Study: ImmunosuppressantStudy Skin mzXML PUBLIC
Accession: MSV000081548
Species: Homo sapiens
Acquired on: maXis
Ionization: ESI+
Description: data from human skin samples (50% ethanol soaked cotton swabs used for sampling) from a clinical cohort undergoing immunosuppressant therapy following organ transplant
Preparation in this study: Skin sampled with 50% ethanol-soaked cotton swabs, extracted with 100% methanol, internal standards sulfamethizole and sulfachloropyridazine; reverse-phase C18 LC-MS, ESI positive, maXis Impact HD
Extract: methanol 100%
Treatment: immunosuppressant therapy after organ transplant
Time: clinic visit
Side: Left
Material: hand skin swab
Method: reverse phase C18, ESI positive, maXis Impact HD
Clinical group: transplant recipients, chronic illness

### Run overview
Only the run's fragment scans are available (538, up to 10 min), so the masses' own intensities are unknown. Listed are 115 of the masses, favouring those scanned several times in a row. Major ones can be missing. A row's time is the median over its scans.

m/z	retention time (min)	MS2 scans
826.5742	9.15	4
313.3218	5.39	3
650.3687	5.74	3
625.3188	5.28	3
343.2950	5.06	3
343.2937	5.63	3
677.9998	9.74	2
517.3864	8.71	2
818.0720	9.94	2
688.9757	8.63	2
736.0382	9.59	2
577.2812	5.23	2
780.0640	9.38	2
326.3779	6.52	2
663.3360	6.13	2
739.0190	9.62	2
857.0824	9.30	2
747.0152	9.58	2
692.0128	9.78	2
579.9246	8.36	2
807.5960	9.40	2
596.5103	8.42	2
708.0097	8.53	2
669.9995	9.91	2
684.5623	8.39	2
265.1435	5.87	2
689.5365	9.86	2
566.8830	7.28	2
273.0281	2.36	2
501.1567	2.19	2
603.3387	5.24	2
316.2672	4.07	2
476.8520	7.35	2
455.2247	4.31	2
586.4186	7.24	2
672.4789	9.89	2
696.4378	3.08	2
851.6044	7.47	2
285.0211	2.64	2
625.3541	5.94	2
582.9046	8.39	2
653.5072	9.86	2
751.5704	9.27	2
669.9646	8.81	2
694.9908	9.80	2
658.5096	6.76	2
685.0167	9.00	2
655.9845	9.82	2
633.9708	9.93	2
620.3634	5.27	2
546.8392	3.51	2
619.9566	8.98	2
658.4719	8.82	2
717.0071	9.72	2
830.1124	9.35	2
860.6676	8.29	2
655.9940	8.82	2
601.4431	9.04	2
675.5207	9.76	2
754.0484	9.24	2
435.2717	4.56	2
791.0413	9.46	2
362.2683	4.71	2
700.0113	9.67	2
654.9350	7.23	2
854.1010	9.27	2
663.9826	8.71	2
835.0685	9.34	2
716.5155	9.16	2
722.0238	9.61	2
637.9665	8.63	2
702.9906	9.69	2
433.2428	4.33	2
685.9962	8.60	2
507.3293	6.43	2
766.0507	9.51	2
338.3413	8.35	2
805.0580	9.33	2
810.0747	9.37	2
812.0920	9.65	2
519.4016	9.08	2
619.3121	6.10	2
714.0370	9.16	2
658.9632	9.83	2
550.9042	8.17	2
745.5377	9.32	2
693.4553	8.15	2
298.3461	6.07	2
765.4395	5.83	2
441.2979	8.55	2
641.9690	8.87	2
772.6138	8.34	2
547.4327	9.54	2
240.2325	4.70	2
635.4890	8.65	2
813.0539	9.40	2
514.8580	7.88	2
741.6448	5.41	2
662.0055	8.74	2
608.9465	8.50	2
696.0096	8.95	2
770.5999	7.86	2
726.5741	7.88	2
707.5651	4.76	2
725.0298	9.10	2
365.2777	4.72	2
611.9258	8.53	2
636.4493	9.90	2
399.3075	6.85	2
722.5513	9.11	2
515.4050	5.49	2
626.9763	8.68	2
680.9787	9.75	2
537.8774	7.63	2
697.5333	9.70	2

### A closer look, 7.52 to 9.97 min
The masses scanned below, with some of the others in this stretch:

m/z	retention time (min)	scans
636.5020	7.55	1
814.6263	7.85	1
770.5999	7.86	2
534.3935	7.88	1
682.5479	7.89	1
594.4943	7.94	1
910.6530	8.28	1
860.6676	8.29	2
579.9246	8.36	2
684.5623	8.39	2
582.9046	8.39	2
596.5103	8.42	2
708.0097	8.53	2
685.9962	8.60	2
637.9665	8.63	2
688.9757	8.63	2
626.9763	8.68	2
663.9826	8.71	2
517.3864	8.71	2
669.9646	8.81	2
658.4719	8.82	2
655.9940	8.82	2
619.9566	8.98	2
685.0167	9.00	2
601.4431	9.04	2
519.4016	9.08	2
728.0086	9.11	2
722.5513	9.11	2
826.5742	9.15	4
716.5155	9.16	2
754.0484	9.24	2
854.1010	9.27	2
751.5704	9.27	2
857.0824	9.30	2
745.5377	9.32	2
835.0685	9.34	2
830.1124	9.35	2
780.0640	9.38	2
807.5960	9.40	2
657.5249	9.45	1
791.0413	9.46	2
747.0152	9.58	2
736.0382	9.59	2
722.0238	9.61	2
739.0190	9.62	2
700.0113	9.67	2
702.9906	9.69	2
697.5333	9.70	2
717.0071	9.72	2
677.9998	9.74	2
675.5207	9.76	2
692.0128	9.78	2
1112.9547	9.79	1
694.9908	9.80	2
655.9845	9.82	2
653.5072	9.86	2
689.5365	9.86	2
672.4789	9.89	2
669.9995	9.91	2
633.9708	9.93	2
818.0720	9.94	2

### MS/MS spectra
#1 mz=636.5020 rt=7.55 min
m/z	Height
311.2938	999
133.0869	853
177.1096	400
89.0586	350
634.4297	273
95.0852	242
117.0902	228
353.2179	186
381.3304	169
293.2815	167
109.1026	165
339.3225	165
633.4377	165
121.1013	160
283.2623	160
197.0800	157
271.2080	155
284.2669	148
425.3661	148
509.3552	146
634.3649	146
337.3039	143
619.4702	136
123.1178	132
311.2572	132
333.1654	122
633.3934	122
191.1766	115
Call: Fragments with one fitting formula: 123.1178 C9H15+, 121.1013 C9H13+, 95.0852 C7H11+. No confident formula. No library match.

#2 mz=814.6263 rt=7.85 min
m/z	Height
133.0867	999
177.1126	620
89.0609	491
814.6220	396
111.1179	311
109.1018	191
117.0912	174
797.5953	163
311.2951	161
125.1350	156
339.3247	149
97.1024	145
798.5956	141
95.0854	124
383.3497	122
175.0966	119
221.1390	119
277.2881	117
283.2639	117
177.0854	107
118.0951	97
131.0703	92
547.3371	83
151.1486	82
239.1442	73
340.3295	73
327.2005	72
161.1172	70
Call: Fragment formulas: 797.5953 C42H85O13+, 311.2951 C20H39O2+, 177.1126 C8H17O4+, 117.0912 C6H13O2+, 111.1179 C8H15+, 109.1018 C8H13+. Likely formula C42H84O13 ([M+NH4]+, ion C42H88NO13+). Confidence 0.96.
Chance of each structure for C42H84O13 [M+NH4]+: CCCCCCCCC=CCCCCCCCCOCCOCCOCCOCCOCCOCCOCCOCCOCCOCCOCCOCCO (in silico) 0.10; something else 0.90

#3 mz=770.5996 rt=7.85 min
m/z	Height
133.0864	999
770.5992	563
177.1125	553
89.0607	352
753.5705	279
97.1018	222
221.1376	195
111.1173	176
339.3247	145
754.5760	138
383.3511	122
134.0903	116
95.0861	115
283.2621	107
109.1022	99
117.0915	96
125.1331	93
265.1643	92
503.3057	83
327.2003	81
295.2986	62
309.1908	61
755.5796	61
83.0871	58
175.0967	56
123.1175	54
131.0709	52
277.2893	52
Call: Fragments: 753.5705 C40H81O12+, 177.1125 C8H17O4+, 97.1018 C7H13+, 89.0607 C4H9O2+. Likely formula C40H80O12 ([M+NH4]+, ion C40H84NO12+). Confidence 0.93.
Chance of each structure for C40H80O12 [M+NH4]+: CCCCCCCCC=CCCCCCCCCOCCOCCOCCOCCOCCOCCOCCOCCOCCOCCOCCO (in silico) 0.20; something else 0.80

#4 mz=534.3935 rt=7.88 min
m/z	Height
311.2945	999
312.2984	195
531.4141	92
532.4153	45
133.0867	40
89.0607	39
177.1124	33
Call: Candidate ion formulas, none certain: C35H52NO3+ 0.30. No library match.

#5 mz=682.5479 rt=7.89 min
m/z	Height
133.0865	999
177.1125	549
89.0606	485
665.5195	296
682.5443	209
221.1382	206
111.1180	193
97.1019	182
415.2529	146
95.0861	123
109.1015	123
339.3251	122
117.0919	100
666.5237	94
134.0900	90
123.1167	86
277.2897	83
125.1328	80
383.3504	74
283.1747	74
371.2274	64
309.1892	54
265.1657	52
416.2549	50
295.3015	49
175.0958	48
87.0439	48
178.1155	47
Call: Losses from the precursor: NH3 to 665.5195. Fragments: 665.5195 C36H73O10+, 415.2529 C18H39O10+, 97.1019 C7H13+, 95.0861 C7H11+. Tentatively CCCCCCCCC=CCCCCCCCCOCCOCCOCCOCCOCCOCCOCCOCCOCCO or a related isomer (C36H72O10, [M+NH4]+). Confidence 0.56. Class: Organooxygen compounds.

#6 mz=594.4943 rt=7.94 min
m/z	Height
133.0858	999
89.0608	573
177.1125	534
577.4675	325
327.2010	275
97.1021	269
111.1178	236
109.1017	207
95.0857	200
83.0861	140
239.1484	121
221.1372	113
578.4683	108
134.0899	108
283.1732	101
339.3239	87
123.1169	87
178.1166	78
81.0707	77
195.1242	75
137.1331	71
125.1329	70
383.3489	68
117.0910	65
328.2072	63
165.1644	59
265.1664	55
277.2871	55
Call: Losses from the precursor: NH3 to 577.4675. Peaks explained: 577.4675 C32H65O8+, 327.2010 C14H31O8+. Tentatively CCCCCCCCC=CCCCCCCCCOCCOCCOCCOCCOCCOCCOCCO or a related isomer (C32H64O8, [M+NH4]+). Confidence 0.50.
Chance of each structure for C32H64O8 [M+NH4]+: CCCCCCCCC=CCCCCCCCCOCCOCCOCCOCCOCCOCCOCCO 0.38; something else 0.62

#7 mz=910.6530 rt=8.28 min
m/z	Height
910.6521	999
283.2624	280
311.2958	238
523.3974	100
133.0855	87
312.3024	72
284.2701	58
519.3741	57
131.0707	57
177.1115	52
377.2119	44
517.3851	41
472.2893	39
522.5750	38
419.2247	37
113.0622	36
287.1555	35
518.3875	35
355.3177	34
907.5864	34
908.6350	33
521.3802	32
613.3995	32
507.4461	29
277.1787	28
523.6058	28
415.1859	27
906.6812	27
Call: Fragments with one fitting formula: 131.0707 C6H11O3+. No confident formula. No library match.

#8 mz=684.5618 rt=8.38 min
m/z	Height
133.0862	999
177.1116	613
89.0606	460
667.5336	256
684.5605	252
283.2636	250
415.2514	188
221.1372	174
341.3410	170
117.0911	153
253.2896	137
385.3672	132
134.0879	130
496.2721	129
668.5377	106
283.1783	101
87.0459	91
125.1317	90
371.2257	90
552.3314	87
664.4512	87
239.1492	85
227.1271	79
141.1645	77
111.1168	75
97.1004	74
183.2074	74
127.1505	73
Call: Fragments: 667.5336 C36H75O10+, 415.2514 C18H39O10+, 341.3410 C22H45O2+. Likely formula C36H74O10 ([M+NH4]+, ion C36H78NO10+). Confidence 0.95. Class: Organooxygen compounds.
Chance of each structure for C36H74O10 [M+NH4]+: CCCCCCCCCCCCCCCCCCOCCOCCOCCOCCOCCOCCOCCOCCOCCO 0.50; something else 0.50

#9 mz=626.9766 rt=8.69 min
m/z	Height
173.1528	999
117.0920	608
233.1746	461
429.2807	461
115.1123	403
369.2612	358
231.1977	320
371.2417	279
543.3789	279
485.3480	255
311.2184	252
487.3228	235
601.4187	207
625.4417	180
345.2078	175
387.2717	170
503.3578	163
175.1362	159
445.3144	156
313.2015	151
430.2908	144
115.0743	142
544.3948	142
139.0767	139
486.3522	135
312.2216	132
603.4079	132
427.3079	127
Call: Fragments with one fitting formula: 117.0920 C6H13O2+, 115.1123 C7H15O+. No confident formula. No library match.

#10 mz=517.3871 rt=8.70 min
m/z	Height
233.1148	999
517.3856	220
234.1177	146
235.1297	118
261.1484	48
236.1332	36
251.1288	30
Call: Assigned ions: 261.1484 C16H21O3+, 235.1297 C12H20NaO3+, 233.1148 C12H18NaO3+. Likely formula C30H54O5 ([M+Na]+, ion C30H54NaO5+). Confidence 0.86.

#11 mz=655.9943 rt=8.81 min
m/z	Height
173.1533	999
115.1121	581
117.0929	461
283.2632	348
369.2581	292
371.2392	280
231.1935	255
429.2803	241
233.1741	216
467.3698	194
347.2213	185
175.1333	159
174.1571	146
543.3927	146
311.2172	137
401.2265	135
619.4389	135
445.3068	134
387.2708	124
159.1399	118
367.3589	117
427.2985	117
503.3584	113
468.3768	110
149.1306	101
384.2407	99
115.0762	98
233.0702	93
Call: Fragments with one fitting formula: 115.1121 C7H15O+, 115.0762 C6H11O2+. No confident formula. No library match.

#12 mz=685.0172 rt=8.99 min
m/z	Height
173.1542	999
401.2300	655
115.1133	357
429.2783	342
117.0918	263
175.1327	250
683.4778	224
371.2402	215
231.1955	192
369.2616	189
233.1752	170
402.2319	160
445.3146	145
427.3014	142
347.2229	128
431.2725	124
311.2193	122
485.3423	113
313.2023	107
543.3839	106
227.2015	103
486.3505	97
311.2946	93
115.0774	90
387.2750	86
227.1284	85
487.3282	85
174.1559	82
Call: Fragments with one fitting formula: 173.1542 C10H21O2+, 117.0918 C6H13O2+. No confident formula. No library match.

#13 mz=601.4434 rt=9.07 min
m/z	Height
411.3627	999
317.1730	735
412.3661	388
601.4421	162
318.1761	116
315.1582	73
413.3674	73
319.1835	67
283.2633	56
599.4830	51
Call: Tentative composition C37H61O6+. This scan alone may not settle the call. Confidence 0.56.

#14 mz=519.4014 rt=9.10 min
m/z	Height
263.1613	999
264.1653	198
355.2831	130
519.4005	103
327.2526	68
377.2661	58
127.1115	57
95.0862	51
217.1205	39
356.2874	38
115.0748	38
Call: Likely formula C30H56O5 ([M+Na]+, ion C30H56NaO5+). Confidence 0.92. Class: Fatty Acyls. This scan alone may not settle the call.

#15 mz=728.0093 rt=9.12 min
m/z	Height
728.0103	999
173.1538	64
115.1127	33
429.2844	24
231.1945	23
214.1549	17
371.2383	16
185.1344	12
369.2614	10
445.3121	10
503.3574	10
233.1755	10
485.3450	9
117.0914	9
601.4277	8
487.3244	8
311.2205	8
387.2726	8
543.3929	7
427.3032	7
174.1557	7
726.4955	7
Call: Fragments with one fitting formula: 117.0914 C6H13O2+, 115.1127 C7H15O+. No confident formula. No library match.

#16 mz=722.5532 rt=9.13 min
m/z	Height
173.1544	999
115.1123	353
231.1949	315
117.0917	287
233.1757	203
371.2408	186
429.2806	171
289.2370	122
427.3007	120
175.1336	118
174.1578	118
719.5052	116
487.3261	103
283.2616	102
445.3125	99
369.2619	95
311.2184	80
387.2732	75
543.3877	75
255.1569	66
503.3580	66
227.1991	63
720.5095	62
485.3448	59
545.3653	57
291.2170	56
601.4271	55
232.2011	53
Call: Fragments with one fitting formula: 173.1544 C10H21O2+, 117.0917 C6H13O2+, 115.1123 C7H15O+. Candidate ion formulas, none certain: C37H76N3O10+ 0.13; C40H77NNaO8+ 0.08. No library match.

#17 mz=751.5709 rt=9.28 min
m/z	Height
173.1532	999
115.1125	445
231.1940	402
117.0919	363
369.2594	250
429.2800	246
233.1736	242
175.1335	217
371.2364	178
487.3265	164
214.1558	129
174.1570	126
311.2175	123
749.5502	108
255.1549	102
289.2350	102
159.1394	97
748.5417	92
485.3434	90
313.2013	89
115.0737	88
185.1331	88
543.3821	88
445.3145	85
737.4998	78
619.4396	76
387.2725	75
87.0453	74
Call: Fragments with one fitting formula: 117.0919 C6H13O2+, 115.1125 C7H15O+. No confident formula. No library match.

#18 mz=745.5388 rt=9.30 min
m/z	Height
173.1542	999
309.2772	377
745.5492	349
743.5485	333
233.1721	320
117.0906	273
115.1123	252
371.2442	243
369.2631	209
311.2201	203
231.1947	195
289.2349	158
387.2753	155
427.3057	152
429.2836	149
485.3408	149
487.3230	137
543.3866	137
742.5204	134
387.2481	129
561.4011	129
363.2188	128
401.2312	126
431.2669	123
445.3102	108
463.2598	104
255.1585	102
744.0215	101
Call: Fragments with one fitting formula: 173.1542 C10H21O2+, 115.1123 C7H15O+. No confident formula. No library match.

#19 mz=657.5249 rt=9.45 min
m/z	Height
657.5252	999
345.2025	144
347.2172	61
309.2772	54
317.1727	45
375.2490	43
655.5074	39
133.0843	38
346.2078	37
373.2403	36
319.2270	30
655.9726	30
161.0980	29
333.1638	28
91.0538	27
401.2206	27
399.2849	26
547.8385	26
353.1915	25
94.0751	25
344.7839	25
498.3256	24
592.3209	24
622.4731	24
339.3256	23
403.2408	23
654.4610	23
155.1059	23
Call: Fragments with one fitting formula: 91.0538 C7H7+. Possible markers: 91.0538 (benzyl or tropylium). No confident formula. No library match.

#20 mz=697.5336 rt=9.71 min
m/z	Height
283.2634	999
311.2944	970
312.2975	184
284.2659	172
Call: Candidate ion formulas, none certain: C39H73N2O8+ 0.12. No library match.

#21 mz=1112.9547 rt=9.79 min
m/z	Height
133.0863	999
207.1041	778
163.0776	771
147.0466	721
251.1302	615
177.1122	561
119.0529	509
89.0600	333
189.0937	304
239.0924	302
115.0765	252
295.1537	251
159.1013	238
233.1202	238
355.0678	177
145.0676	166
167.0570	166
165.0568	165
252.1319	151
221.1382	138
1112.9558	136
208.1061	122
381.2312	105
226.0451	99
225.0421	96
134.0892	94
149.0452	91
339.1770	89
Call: Fragments with one fitting formula: 89.0600 C4H9O2+. Possible markers: 89.0600 (polyethylene glycol unit). No confident formula. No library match.

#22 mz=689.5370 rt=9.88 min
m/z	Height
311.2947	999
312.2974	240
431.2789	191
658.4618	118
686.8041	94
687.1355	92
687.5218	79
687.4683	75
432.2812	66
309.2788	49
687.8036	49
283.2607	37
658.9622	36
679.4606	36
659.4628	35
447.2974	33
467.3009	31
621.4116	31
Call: Candidate ion formulas, none certain: C42H73O7+ 0.10. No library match.

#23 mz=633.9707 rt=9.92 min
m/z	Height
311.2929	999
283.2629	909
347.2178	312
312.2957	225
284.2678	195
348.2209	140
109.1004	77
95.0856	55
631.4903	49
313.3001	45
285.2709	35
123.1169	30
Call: Fragments with one fitting formula: 109.1004 C8H13+, 95.0856 C7H11+. No confident formula. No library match.

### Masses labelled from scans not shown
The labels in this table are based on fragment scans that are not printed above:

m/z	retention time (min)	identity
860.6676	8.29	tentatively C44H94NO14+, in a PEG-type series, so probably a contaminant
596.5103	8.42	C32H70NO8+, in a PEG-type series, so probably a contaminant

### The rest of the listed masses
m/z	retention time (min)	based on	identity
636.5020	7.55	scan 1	unlabelled
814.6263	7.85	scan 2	probably C42H84O13 [M+NH4]+
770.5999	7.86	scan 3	probably C40H80O12 [M+NH4]+
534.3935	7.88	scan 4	unlabelled
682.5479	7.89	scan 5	tentatively CCCCCCCCC=CCCCCCCCCOCCOCCOCCOCCOCCOCCOCCOCCOCCO or an isomer, C36H72O10 [M+NH4]+, usually a lab contaminant
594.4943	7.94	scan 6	tentatively CCCCCCCCC=CCCCCCCCCOCCOCCOCCOCCOCCOCCOCCO or an isomer, C32H64O8 [M+NH4]+, usually a lab contaminant
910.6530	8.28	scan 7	unlabelled
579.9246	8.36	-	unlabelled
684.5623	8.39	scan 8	probably C36H74O10 [M+NH4]+, in a PEG-type series, so probably a contaminant
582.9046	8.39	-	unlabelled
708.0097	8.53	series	probably a PEG-type polymer or detergent, in a series 44.026 Da apart in neutral mass
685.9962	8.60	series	probably a PEG-type polymer or detergent, in a series 44.026 Da apart in neutral mass
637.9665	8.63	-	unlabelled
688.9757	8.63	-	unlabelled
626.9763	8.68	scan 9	unlabelled
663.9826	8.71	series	probably a PEG-type polymer or detergent, in a series 44.026 Da apart in neutral mass
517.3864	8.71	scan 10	probably C30H54O5 [M+Na]+
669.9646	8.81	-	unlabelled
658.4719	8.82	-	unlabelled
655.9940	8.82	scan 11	unlabelled
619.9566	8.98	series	probably a PEG-type polymer or detergent, in a series 44.026 Da apart in neutral mass
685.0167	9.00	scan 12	unlabelled
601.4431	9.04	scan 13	tentatively C37H61O6+
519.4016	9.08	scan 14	probably C30H56O5 [M+Na]+
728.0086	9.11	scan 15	unlabelled
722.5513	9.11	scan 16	unlabelled
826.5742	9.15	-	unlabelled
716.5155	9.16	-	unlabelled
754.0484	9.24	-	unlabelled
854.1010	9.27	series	probably a PEG-type polymer or detergent, in a series 44.026 Da apart in neutral mass
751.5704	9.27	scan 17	unlabelled
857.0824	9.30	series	probably a PEG-type polymer or detergent, in a series 44.026 Da apart in neutral mass
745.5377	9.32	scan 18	unlabelled
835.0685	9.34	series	probably a PEG-type polymer or detergent, in a series 44.026 Da apart in neutral mass
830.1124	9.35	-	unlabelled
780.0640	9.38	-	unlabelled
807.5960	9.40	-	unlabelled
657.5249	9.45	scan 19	unlabelled
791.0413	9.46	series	probably a PEG-type polymer or detergent, in a series 44.026 Da apart in neutral mass
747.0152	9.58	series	probably a PEG-type polymer or detergent, in a series 44.026 Da apart in neutral mass
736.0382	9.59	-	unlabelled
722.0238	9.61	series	probably a PEG-type polymer or detergent, in a series 44.026 Da apart in neutral mass
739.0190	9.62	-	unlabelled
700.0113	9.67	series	probably a PEG-type polymer or detergent, in a series 44.026 Da apart in neutral mass
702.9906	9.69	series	probably a PEG-type polymer or detergent, in a series 44.026 Da apart in neutral mass
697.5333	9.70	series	probably a PEG-type polymer or detergent, in a series 44.026 Da apart in neutral mass
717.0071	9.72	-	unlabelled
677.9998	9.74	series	probably a PEG-type polymer or detergent, in a series 44.026 Da apart in neutral mass
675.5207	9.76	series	probably a PEG-type polymer or detergent, in a series 44.026 Da apart in neutral mass
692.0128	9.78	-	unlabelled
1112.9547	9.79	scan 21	unlabelled
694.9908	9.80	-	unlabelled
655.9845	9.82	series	probably a PEG-type polymer or detergent, in a series 44.026 Da apart in neutral mass
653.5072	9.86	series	probably a PEG-type polymer or detergent, in a series 44.026 Da apart in neutral mass
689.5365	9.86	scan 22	unlabelled
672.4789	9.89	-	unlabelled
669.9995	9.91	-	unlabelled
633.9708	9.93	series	probably a PEG-type polymer or detergent, in a series 44.026 Da apart in neutral mass
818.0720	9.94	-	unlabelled